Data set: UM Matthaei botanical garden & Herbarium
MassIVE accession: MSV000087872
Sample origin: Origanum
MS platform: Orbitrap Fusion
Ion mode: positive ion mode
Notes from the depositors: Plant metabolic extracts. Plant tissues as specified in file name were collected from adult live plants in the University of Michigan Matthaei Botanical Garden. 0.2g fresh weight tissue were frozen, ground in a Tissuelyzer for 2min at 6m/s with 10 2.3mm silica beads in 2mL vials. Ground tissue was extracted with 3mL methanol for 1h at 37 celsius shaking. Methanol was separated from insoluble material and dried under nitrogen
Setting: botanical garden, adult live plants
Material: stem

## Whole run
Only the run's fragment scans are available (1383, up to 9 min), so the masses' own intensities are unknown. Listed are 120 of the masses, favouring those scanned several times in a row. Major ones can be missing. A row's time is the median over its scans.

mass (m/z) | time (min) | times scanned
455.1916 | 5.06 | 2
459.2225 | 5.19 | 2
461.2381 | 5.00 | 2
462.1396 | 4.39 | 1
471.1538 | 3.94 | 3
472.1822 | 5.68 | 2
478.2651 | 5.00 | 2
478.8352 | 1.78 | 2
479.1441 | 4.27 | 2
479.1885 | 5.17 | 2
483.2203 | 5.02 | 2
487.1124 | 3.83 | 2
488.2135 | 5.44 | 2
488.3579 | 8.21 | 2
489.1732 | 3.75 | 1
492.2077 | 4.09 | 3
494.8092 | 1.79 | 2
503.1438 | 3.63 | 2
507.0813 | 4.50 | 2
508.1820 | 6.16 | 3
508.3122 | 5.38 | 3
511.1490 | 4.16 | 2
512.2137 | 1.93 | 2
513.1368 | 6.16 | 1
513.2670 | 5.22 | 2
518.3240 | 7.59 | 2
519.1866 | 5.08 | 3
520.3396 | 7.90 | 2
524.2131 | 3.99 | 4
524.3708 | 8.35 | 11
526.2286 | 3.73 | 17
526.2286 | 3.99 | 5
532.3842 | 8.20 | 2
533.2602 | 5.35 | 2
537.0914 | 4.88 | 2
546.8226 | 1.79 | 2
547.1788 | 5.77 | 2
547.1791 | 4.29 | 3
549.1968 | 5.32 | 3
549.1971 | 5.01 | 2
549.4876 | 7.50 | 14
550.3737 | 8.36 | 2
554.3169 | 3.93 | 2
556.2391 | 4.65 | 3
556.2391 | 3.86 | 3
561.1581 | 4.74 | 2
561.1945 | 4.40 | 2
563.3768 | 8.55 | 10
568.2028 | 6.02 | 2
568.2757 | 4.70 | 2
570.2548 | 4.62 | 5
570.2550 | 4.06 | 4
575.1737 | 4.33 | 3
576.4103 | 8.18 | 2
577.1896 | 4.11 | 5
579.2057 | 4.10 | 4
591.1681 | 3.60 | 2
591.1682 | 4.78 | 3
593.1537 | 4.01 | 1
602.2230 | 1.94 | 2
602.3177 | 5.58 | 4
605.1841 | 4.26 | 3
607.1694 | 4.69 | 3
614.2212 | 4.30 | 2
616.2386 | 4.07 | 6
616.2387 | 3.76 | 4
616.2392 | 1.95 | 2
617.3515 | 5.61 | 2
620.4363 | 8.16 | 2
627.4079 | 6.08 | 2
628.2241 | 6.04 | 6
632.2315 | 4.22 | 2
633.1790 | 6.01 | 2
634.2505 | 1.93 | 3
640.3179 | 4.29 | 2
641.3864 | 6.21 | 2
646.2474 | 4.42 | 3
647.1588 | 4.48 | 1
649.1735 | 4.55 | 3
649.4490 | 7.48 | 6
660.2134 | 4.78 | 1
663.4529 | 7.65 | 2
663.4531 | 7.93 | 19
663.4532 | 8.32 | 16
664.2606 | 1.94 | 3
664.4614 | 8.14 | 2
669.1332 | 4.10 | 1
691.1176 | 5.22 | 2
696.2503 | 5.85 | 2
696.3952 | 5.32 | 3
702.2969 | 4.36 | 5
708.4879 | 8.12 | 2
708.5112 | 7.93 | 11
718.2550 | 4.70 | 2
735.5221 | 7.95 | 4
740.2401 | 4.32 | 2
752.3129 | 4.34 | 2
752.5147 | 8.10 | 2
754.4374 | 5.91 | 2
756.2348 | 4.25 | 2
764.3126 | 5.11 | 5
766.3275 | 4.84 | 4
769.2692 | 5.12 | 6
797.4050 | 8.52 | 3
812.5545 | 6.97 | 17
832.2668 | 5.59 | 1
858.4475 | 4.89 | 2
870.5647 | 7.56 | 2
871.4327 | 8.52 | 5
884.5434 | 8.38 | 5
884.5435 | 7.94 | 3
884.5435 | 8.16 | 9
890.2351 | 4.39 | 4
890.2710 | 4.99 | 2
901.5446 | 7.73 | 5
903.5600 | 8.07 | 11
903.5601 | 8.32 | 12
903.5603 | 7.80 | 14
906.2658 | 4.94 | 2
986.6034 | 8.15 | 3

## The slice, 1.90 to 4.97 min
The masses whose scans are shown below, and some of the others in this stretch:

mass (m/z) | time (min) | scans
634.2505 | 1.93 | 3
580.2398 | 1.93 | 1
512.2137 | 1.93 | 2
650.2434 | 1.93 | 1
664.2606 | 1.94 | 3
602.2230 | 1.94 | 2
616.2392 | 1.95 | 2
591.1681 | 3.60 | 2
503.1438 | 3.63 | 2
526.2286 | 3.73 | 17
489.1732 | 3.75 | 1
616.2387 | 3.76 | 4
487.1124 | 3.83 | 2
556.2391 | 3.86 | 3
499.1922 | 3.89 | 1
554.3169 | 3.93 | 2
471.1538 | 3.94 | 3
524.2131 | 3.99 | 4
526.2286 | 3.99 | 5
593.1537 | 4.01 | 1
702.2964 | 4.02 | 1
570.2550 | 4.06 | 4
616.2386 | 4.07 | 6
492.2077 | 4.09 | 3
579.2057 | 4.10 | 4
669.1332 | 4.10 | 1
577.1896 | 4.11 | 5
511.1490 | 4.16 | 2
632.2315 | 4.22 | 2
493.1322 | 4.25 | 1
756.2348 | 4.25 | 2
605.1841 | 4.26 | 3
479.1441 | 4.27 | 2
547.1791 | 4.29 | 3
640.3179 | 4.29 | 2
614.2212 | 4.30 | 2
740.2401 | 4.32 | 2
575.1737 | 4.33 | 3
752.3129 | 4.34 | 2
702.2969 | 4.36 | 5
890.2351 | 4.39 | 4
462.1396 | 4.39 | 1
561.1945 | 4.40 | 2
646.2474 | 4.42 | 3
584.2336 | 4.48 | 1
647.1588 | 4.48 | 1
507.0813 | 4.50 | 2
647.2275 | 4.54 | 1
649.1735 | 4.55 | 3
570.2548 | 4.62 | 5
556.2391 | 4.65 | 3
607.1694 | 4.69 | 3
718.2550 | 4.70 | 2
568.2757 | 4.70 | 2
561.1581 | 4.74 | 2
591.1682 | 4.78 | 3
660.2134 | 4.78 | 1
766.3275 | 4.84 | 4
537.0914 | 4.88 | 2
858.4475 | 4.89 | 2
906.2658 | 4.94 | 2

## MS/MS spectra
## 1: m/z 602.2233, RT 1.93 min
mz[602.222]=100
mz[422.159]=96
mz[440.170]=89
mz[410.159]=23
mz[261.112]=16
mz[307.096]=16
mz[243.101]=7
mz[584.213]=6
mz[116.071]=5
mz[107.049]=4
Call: Losses from the precursor: C6H12O6 to 422.159. By mass alone: 116.071 C5H10NO2+.

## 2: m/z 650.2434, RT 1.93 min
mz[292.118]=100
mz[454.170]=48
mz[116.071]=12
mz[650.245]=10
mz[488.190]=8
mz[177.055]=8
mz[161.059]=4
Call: Ranked ion formulas (unconfirmed): C31H40NO14+ 0.50. If C31H40NO14+: assigned ions: 292.118 C15H18NO5+, 177.055 C10H9O3+, 161.059 C10H9O2+.

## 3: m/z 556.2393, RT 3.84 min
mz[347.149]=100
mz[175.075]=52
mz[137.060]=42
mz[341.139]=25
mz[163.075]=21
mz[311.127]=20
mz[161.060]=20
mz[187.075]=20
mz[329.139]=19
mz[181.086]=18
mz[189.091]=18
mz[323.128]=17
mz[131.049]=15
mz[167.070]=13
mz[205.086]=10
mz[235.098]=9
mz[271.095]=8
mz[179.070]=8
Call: Ion C26H38NO12+, likely [M+NH4]+ of C26H34O12; structure open.
Peaks: 131.049: C9H7O+ | 137.060: C8H9O2+ | 161.060: C10H9O2+ | 163.075: C10H11O2+ | 167.070: C9H11O3+ | 175.075: C11H11O2+ | 181.086: C10H13O3+ | 187.075: C12H11O2+ | 189.091: C12H13O2+ | 205.086: C12H13O3+ | 235.098: C13H15O4+ | 329.139: C19H21O5+ | 347.149: C19H23O6+

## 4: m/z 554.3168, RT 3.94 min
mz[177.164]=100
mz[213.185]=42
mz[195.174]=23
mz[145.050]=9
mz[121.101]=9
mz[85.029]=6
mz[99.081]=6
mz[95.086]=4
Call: Ion C25H48NO12+, likely [M+NH4]+ of C25H44O12; structure open.
Peaks: 85.029: C4H5O2+ | 95.086: C7H11+ | 99.081: C6H11O+ | 121.101: C9H13+ | 145.050: C6H9O4+ | 177.164: C13H21+ | 195.174: C13H23O+ | 213.185: C13H25O2+

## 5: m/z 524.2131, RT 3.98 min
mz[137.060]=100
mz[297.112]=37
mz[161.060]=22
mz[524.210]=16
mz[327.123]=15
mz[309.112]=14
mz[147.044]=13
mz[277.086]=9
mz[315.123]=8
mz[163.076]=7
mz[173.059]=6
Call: Ion C25H34NO11+, likely [M+NH4]+ of C25H30O11; structure open.
Candidates for C25H30O11 [M+NH4]+, with the chance of each: COc1cc(C2Oc3c(OC4OC(CO)C(O)C(O)C4O)cc(C=CCO)cc3C2CO)ccc1O (6%) | COc1cc(C2Oc3cc(C=CCO)ccc3OC2CO)ccc1OC1OC(CO)C(O)C(O)C1O (in silico) (4%) | not listed (90%)
Peaks: 137.060: C8H9O2+ | 147.044: C9H7O2+ | 161.060: C10H9O2+ | 163.076: C10H11O2+ | 173.059: C11H9O2+ | 277.086: C18H13O3+ | 297.112: C18H17O4+ | 315.123: C18H19O5+ | 327.123: C19H19O5+ (C6H15NO6 lost) | 524.210: C25H34NO11+ precursor

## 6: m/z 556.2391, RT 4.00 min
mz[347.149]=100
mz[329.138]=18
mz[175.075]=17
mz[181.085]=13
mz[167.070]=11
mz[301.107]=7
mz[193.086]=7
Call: Ion C26H38NO12+, likely [M+NH4]+ of C26H34O12; structure open. Likely class: 2-arylbenzofuran flavonoids.
Peaks: 167.070: C9H11O3+ | 175.075: C11H11O2+ | 193.086: C11H13O3+ | 301.107: C17H17O5+ | 329.138: C19H21O5+ | 347.149: C19H23O6+

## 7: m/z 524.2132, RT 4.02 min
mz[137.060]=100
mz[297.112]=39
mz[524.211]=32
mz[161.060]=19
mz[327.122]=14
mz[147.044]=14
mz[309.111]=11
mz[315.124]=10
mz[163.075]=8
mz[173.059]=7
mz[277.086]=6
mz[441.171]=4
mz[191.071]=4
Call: Ion C25H34NO11+, likely [M+NH4]+ of C25H30O11; structure open.
Candidates for C25H30O11 [M+NH4]+, with the chance of each: COc1cc(C2Oc3c(OC4OC(CO)C(O)C(O)C4O)cc(C=CCO)cc3C2CO)ccc1O (6%) | COc1cc(C2Oc3cc(C=CCO)ccc3OC2CO)ccc1OC1OC(CO)C(O)C(O)C1O (in silico) (4%) | not listed (90%)
Peaks: 137.060: C8H9O2+ | 147.044: C9H7O2+ | 161.060: C10H9O2+ | 163.075: C10H11O2+ | 173.059: C11H9O2+ | 191.071: C11H11O3+ | 277.086: C18H13O3+ | 297.112: C18H17O4+ | 315.124: C18H19O5+ | 327.122: C19H19O5+ (C6H15NO6 lost) | 524.211: C25H34NO11+ precursor

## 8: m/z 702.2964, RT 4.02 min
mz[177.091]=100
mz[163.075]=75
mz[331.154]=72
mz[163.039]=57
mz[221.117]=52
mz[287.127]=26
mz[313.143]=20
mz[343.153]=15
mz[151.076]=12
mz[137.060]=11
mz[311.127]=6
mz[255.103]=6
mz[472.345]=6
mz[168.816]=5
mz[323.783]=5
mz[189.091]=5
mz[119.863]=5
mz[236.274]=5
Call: Ion C32H48NO16+, likely [M+NH4]+ of C32H44O16; structure open. Likely class: 2-arylbenzofuran flavonoids.
Peaks: 137.060: C8H9O2+ | 151.076: C9H11O2+ | 163.039: C9H7O3+ | 163.075: C10H11O2+ | 177.091: C11H13O2+ | 189.091: C12H13O2+ | 221.117: C13H17O3+ | 255.103: C16H15O3+ | 313.143: C19H21O4+ | 331.154: C19H23O5+

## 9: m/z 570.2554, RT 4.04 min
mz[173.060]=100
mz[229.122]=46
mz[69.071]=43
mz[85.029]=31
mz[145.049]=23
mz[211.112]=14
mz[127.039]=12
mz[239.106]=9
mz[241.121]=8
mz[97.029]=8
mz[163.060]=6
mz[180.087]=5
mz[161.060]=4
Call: Ion C27H40NO12+, likely [M+NH4]+ of C27H36O12; structure open. Likely class: Organooxygen compounds.
Peaks: 69.071: C5H9+ | 85.029: C4H5O2+ | 97.029: C5H5O2+ | 127.039: C6H7O3+ | 145.049: C6H9O4+ | 161.060: C10H9O2+ | 163.060: C6H11O5+ | 173.060: C11H9O2+ | 180.087: C6H14NO5+ | 211.112: C15H15O+ | 229.122: C15H17O2+ | 239.106: C16H15O2+

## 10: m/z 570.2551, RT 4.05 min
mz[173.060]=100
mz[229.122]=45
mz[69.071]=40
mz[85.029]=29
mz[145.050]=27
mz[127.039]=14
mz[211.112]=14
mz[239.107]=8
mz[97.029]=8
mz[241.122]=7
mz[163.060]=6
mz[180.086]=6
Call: Ion C27H40NO12+, likely [M+NH4]+ of C27H36O12; structure open. Likely class: Organooxygen compounds.
Peaks: 69.071: C5H9+ | 85.029: C4H5O2+ | 97.029: C5H5O2+ | 127.039: C6H7O3+ | 145.050: C6H9O4+ | 163.060: C6H11O5+ | 173.060: C11H9O2+ | 180.086: C6H14NO5+ | 211.112: C15H15O+ | 229.122: C15H17O2+ | 239.107: C16H15O2+ | 241.122: C16H17O2+

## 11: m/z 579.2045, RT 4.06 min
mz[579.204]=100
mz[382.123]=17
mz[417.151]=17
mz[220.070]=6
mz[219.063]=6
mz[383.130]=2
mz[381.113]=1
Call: Ion C26H36NaO13+, likely [M+Na]+ of C26H36O13; structure open. Likely class: Lignan glycosides.
Peaks: 219.063: C10H12NaO4+ | 220.070: C10H13NaO4+• | 382.123: C16H23NaO9+• | 579.204: C26H36NaO13+ precursor

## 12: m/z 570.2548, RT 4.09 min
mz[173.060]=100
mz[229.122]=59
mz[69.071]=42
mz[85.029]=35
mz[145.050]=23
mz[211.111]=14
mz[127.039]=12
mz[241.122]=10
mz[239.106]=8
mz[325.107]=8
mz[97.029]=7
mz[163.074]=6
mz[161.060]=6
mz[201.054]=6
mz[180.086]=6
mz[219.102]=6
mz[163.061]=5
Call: Ion C27H40NO12+, likely [M+NH4]+ of C27H36O12; structure open.
Peaks: 69.071: C5H9+ | 85.029: C4H5O2+ | 97.029: C5H5O2+ | 127.039: C6H7O3+ | 145.050: C6H9O4+ | 161.060: C10H9O2+ | 163.061: C6H11O5+ | 173.060: C11H9O2+ | 180.086: C6H14NO5+ | 219.102: C13H15O3+ | 229.122: C15H17O2+ | 241.122: C16H17O2+

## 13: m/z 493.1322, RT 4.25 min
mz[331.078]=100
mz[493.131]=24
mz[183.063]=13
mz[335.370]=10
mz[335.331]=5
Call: Ion formula C21H26NaO12+; adduct and structure open. A better scan would help confirm this.

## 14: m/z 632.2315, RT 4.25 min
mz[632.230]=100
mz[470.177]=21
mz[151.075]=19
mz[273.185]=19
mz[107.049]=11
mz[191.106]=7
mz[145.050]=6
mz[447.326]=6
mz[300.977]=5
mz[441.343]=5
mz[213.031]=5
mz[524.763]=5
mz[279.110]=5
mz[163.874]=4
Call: Ion formula probably C29H39NNaO13+. Another ion of the same compound would help confirm this.
Peaks: 107.049: C7H7O+ | 145.050: C6H9O4+ | 151.075: C9H11O2+ | 191.106: C10H16NaO2+ | 273.185: C18H25O2+ | 279.110: C14H17NO5+• | 470.177: C20H31NaO11+• | 632.230: C29H39NNaO13+ precursor

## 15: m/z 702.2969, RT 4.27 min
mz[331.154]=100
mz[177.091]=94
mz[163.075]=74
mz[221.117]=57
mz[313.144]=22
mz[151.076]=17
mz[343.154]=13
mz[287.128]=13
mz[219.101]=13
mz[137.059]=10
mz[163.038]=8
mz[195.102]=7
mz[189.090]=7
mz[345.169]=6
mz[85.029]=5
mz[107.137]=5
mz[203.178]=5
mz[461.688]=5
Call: Ion C32H48NO16+, likely [M+NH4]+ of C32H44O16; structure open. Likely class: 2-arylbenzofuran flavonoids.
Peaks: 85.029: C4H5O2+ | 137.059: C8H9O2+ | 151.076: C9H11O2+ | 163.075: C10H11O2+ | 177.091: C11H13O2+ | 195.102: C11H15O3+ | 219.101: C13H15O3+ | 221.117: C13H17O3+ | 287.128: C17H19O4+ | 313.144: C19H21O4+ | 331.154: C19H23O5+ | 343.154: C20H23O5+ | 345.169: C20H25O5+

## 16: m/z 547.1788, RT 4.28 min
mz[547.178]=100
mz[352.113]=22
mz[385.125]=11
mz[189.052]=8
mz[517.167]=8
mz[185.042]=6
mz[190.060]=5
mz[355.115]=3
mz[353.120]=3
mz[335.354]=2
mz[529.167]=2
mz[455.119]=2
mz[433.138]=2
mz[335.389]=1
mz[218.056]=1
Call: Ion C25H32NaO12+, likely [M+Na]+ of C25H32O12; structure open.
Candidates for C25H32O12 [M+Na]+, with the chance of each: COc1cc(C(=O)C(CO)Oc2ccc(CCCO)cc2OC2OC(CO)C(O)C(O)C2O)ccc1O (in silico) (17%) | not listed (83%)
Peaks: 185.042: C6H10NaO5+ | 189.052: C9H10NaO3+ | 190.060: C9H11NaO3+• | 352.113: C15H21NaO8+• | 355.115: C18H20NaO6+ (C7H12O6 lost) | 385.125: C19H22NaO7+ (C6H10O5 lost) | 529.167: C25H30NaO11+ (H2O lost) | 547.178: C25H32NaO12+ precursor

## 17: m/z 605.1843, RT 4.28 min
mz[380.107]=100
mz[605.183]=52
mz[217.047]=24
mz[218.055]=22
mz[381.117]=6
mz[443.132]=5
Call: Ion C27H34NaO14+, likely [M+Na]+ of C27H34O14; structure open.
Candidates for C27H34O14 [M+Na]+, with the chance of each: COc1cc(C(=O)C(CO)Oc2c(OC)cc(C=CCO)cc2OC2OC(CO)C(O)C(O)C2O)cc(OC)c1O (in silico) (11%) | COc1cc(C=CCO)cc2c1OC(CO)C(c1cc(OC)c(OC3OC(CO)C(O)C(O)C3O)c(OC)c1O)O2 (in silico) (4%) | not listed (85%)
Peaks: 217.047: C10H10NaO4+ | 218.055: C10H11NaO4+• | 380.107: C16H21NaO9+• | 381.117: C16H22NaO9+ | 443.132: C21H24NaO9+ (C6H10O5 lost) | 605.183: C27H34NaO14+ precursor

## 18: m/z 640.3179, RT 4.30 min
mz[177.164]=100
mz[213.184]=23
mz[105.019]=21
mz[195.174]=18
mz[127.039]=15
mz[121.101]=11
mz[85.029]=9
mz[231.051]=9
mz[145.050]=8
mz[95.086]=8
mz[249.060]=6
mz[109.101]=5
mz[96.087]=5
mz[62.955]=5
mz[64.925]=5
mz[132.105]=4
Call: Ion C28H50NO15+, likely [M+NH4]+ of C28H46O15; structure open. Likely class: Prenol lipids.
Peaks: 85.029: C4H5O2+ | 95.086: C7H11+ | 105.019: C3H5O4+ | 109.101: C8H13+ | 121.101: C9H13+ | 127.039: C6H7O3+ | 145.050: C6H9O4+ | 177.164: C13H21+ | 195.174: C13H23O+ | 231.051: C9H11O7+ | 249.060: C9H13O8+

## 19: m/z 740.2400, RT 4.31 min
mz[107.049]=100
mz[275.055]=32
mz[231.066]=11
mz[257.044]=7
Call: Ranked ion formulas (unconfirmed): C33H42NO18+ 0.86. Top candidate: [M+NH4]+ of C33H38O18. If C33H42NO18+: peaks explained: 275.055 C14H11O6+, 257.044 C14H9O5+, 231.066 C13H11O4+, 107.049 C7H7O+.

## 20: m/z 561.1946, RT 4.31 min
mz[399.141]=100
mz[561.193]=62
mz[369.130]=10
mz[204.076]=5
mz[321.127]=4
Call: Ion C26H34NaO12+, likely [M+Na]+ of C26H34O12; structure open.
Candidates for C26H34O12 [M+Na]+, with the chance of each: COc1cc(CCCO)ccc1OC(CO)C(=O)c1ccc(OC2OC(CO)C(O)C(O)C2O)c(OC)c1 (in silico) (14%) | not listed (86%)
Peaks: 399.141: C20H24NaO7+ (C6H10O5 lost) | 561.193: C26H34NaO12+ precursor

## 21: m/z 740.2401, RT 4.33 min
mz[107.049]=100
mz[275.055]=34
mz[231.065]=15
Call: C25H46N3O20S+ fits the precursor's mass; [M+H]+ of C25H45N3O20S. Structure not assigned.
Peaks: 107.049: C7H7O+ | 231.065: C5H15N2O6S+

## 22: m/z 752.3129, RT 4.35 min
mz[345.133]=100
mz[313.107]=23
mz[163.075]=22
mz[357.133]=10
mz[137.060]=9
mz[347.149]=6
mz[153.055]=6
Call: Ion C36H50NO16+, likely [M+NH4]+ of C36H46O16; structure open.
Peaks: 137.060: C8H9O2+ | 153.055: C8H9O3+ | 163.075: C10H11O2+ | 313.107: C18H17O5+ | 345.133: C19H21O6+ | 347.149: C19H23O6+ | 357.133: C20H21O6+

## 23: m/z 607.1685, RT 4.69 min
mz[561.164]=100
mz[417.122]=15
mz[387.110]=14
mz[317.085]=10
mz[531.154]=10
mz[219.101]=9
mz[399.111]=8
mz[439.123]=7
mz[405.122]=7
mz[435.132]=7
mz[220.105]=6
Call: Ion formula probably C28H31O15+. A better scan would help confirm this.
Peaks: 219.101: C13H15O3+ | 387.110: C20H19O8+ | 439.123: C20H23O11+ (C8H8O4 lost) | 531.154: C26H27O12+ (C2H4O3 lost) | 561.164: C27H29O13+ (CH2O2 lost)

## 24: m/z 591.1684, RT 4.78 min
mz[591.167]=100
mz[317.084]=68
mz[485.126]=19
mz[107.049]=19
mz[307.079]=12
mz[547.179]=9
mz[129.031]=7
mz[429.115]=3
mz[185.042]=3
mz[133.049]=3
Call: Ion C26H32NaO14+, likely [M+Na]+ of C26H32O14; structure open.
Peaks: 107.049: C7H7O+ | 129.031: C7H6NaO+ | 133.049: C5H9O4+ | 185.042: C6H10NaO5+ | 307.079: C13H16NaO7+ | 317.084: C11H18NaO9+ | 485.126: C19H26NaO13+ (C7H6O lost) | 547.179: C25H32NaO12+ (CO2 lost) | 591.167: C26H32NaO14+ precursor

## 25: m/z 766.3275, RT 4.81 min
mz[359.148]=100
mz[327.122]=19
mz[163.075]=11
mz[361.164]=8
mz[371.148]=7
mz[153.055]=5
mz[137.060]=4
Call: Ion C37H52NO16+, likely [M+NH4]+ of C37H48O16; structure open. Likely class: 2-arylbenzofuran flavonoids.
Peaks: 137.060: C8H9O2+ | 153.055: C8H9O3+ | 163.075: C10H11O2+ | 327.122: C19H19O5+ | 359.148: C20H23O6+

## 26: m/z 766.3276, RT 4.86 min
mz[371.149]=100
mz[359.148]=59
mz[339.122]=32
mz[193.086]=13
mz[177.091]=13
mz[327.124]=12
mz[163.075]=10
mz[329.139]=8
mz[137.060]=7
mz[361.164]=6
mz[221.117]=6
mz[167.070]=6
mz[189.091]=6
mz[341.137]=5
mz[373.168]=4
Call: Ion C37H52NO16+, likely [M+NH4]+ of C37H48O16; structure open.
Peaks: 137.060: C8H9O2+ | 163.075: C10H11O2+ | 167.070: C9H11O3+ | 177.091: C11H13O2+ | 189.091: C12H13O2+ | 193.086: C11H13O3+ | 221.117: C13H17O3+ | 327.124: C19H19O5+ | 329.139: C19H21O5+ | 339.122: C20H19O5+ | 361.164: C20H25O6+ | 371.149: C21H23O6+

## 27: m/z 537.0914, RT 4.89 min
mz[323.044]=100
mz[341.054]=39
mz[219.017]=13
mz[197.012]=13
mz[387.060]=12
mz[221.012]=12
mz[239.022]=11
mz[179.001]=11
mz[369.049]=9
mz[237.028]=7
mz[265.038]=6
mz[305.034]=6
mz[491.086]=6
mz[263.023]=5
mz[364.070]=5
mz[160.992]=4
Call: Ranked ion formulas (unconfirmed): C23H22ClN2O11+ 0.18.

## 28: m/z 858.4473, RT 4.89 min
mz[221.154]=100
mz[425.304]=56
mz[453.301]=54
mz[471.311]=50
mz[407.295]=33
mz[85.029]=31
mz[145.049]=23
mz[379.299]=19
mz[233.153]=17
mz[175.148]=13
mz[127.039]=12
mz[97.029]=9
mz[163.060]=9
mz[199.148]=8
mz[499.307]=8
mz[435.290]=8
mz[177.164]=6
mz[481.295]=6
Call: Ion C42H68NO17+, likely [M+NH4]+ of C42H64O17; structure open.
Peaks: 85.029: C4H5O2+ | 97.029: C5H5O2+ | 127.039: C6H7O3+ | 145.049: C6H9O4+ | 163.060: C6H11O5+ | 175.148: C13H19+ | 177.164: C13H21+ | 221.154: C14H21O2+ | 407.295: C28H39O2+ | 435.290: C29H39O3+ | 453.301: C29H41O4+ | 471.311: C29H43O5+ | 481.295: C30H41O5+ | 499.307: C30H43O6+

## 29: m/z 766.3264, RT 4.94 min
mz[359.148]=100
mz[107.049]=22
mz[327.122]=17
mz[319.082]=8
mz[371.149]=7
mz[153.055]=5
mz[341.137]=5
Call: Ion C37H52NO16+, likely [M+NH4]+ of C37H48O16; structure open. Likely class: 2-arylbenzofuran flavonoids.
Peaks: 107.049: C7H7O+ | 153.055: C8H9O3+ | 319.082: C16H15O7+ | 359.148: C20H23O6+ | 371.149: C21H23O6+

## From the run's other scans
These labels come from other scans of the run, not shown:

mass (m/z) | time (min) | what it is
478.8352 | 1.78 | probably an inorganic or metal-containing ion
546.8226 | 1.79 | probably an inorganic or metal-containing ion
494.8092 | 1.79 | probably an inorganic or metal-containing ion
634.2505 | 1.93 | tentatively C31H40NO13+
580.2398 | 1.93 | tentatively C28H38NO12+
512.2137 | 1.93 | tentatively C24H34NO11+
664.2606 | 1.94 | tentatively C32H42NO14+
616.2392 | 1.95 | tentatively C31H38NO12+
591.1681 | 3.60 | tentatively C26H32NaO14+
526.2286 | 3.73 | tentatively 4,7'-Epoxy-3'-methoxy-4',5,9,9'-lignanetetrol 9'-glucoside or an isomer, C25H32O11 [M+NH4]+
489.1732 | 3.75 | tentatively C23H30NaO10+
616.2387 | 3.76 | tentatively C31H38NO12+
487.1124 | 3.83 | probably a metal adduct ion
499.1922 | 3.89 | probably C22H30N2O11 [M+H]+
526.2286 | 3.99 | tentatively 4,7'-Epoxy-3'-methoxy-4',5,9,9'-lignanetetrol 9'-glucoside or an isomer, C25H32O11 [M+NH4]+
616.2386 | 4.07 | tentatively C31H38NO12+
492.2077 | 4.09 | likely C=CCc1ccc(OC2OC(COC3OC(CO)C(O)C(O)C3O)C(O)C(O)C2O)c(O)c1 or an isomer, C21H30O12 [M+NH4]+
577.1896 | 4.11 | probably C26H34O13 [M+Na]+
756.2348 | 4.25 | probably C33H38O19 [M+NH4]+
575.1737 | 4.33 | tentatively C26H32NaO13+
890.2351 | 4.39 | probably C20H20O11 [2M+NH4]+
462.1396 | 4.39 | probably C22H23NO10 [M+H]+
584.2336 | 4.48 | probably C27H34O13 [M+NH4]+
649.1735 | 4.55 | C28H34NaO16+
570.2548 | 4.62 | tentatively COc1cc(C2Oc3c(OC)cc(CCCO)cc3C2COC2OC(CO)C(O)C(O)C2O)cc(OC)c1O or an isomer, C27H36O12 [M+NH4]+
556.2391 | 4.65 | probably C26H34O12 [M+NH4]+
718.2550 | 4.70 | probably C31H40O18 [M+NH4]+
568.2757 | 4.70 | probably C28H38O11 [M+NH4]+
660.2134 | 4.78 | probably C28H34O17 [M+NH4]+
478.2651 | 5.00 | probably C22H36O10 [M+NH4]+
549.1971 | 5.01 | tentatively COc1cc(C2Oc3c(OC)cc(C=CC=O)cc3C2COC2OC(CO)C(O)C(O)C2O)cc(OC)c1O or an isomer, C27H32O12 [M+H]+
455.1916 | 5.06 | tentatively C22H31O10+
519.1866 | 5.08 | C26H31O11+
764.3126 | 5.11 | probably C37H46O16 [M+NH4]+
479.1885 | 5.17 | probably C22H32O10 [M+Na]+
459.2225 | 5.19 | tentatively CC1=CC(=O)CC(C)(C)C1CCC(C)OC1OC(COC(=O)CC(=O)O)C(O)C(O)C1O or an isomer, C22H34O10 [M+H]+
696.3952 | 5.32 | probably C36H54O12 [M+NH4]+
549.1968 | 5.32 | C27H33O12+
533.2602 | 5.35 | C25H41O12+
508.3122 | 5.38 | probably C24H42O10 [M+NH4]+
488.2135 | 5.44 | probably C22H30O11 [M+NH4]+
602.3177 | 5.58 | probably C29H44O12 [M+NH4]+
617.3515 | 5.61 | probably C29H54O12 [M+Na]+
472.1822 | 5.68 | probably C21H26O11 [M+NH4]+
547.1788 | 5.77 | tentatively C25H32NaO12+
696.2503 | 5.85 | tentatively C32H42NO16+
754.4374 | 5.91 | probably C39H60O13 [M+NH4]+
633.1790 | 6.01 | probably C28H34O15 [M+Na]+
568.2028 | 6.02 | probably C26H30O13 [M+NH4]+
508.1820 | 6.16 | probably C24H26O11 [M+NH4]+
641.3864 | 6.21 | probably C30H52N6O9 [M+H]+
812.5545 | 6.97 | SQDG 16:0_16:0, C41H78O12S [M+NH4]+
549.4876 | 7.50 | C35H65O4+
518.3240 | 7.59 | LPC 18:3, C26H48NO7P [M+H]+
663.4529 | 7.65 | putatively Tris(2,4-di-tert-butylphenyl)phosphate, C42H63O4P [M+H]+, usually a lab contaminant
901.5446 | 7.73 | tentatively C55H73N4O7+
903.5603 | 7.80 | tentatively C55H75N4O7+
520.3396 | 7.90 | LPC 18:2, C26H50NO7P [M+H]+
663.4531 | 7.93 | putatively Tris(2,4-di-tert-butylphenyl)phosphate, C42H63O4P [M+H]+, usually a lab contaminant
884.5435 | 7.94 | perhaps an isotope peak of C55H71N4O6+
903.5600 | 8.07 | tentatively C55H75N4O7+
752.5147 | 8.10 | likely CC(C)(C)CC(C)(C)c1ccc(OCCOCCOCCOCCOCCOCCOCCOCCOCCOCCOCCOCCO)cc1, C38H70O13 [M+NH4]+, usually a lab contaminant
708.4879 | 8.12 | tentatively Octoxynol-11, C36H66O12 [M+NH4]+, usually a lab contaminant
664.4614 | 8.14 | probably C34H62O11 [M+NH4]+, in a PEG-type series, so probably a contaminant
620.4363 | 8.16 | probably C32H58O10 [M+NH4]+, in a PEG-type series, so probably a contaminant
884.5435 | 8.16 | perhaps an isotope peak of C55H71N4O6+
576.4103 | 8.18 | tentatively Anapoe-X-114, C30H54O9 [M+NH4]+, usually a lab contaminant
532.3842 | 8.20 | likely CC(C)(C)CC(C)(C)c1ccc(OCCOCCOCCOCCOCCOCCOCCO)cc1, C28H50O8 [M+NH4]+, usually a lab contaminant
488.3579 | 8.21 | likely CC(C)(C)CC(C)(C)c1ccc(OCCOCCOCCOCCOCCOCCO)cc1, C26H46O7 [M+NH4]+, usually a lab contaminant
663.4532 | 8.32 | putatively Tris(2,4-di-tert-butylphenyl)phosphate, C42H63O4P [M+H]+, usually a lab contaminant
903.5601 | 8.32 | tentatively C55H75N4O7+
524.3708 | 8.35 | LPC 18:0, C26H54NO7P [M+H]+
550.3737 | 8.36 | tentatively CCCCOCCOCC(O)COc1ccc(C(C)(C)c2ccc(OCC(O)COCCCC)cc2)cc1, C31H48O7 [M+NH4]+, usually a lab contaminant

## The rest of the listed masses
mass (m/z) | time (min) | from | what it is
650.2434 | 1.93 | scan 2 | unknown
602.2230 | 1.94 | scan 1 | unknown
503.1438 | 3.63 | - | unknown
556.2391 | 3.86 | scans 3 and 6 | probably C26H34O12 [M+NH4]+
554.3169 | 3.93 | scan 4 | probably C25H44O12 [M+NH4]+
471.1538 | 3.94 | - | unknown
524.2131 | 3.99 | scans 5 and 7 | probably C25H30O11 [M+NH4]+
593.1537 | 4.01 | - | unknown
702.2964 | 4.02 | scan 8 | probably C32H44O16 [M+NH4]+
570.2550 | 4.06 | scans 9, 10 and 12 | probably C27H36O12 [M+NH4]+
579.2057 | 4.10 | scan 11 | probably C26H36O13 [M+Na]+
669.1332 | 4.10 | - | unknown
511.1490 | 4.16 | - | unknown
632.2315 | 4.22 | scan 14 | tentatively C29H39NNaO13+
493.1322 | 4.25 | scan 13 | probably C21H26NaO12+
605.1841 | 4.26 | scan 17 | probably C27H34O14 [M+Na]+
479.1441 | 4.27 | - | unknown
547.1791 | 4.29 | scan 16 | probably C25H32O12 [M+Na]+
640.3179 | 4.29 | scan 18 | probably C28H46O15 [M+NH4]+
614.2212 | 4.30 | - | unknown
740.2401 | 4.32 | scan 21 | probably C25H45N3O20S [M+H]+
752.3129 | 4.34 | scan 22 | probably C36H46O16 [M+NH4]+
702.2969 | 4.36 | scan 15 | probably C32H44O16 [M+NH4]+
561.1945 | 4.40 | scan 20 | probably C26H34O12 [M+Na]+
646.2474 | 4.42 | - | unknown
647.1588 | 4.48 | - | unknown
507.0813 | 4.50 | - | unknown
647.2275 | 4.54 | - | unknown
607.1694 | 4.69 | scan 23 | tentatively C28H31O15+
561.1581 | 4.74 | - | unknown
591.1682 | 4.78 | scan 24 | probably C26H32O14 [M+Na]+
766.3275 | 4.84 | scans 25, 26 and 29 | probably C37H48O16 [M+NH4]+
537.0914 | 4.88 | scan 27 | unknown
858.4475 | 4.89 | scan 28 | probably C42H64O17 [M+NH4]+
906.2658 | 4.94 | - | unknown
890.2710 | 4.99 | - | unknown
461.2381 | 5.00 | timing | probably [M+H]+ of the molecule that gives 478.2651 (C22H36O10)
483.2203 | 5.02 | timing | probably [M+Na]+ of the molecule that gives 478.2651 (C22H36O10)
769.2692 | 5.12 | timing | probably [M+Na]+ of the molecule that gives 764.3126 (C37H46O16)
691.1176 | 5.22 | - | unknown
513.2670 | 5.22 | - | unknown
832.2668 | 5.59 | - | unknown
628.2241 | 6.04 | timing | probably [M+NH4]+ of the molecule that gives 633.1790 (C28H34O15)
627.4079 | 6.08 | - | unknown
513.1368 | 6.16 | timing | probably [M+Na]+ of the molecule that gives 508.1820 (C24H26O11)
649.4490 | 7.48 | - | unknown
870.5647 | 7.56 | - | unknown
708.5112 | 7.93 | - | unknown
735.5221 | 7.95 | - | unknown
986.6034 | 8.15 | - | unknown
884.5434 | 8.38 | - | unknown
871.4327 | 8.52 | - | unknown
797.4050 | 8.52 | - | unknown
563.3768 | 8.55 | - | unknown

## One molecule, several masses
- At 5.00 min, 3 masses probably come from one molecule, C22H36O10: 478.2651 [M+NH4]+, 461.2381 [M+H]+ and 483.2203 [M+Na]+.
- At 5.11 min, 2 masses probably come from one molecule, C37H46O16: 764.3126 [M+NH4]+ and 769.2692 [M+Na]+.
- At 6.01 min, 2 masses probably come from one molecule, C28H34O15: 633.1790 [M+Na]+ and 628.2241 [M+NH4]+.
- At 6.16 min, 2 masses probably come from one molecule, C24H26O11: 508.1820 [M+NH4]+ and 513.1368 [M+Na]+.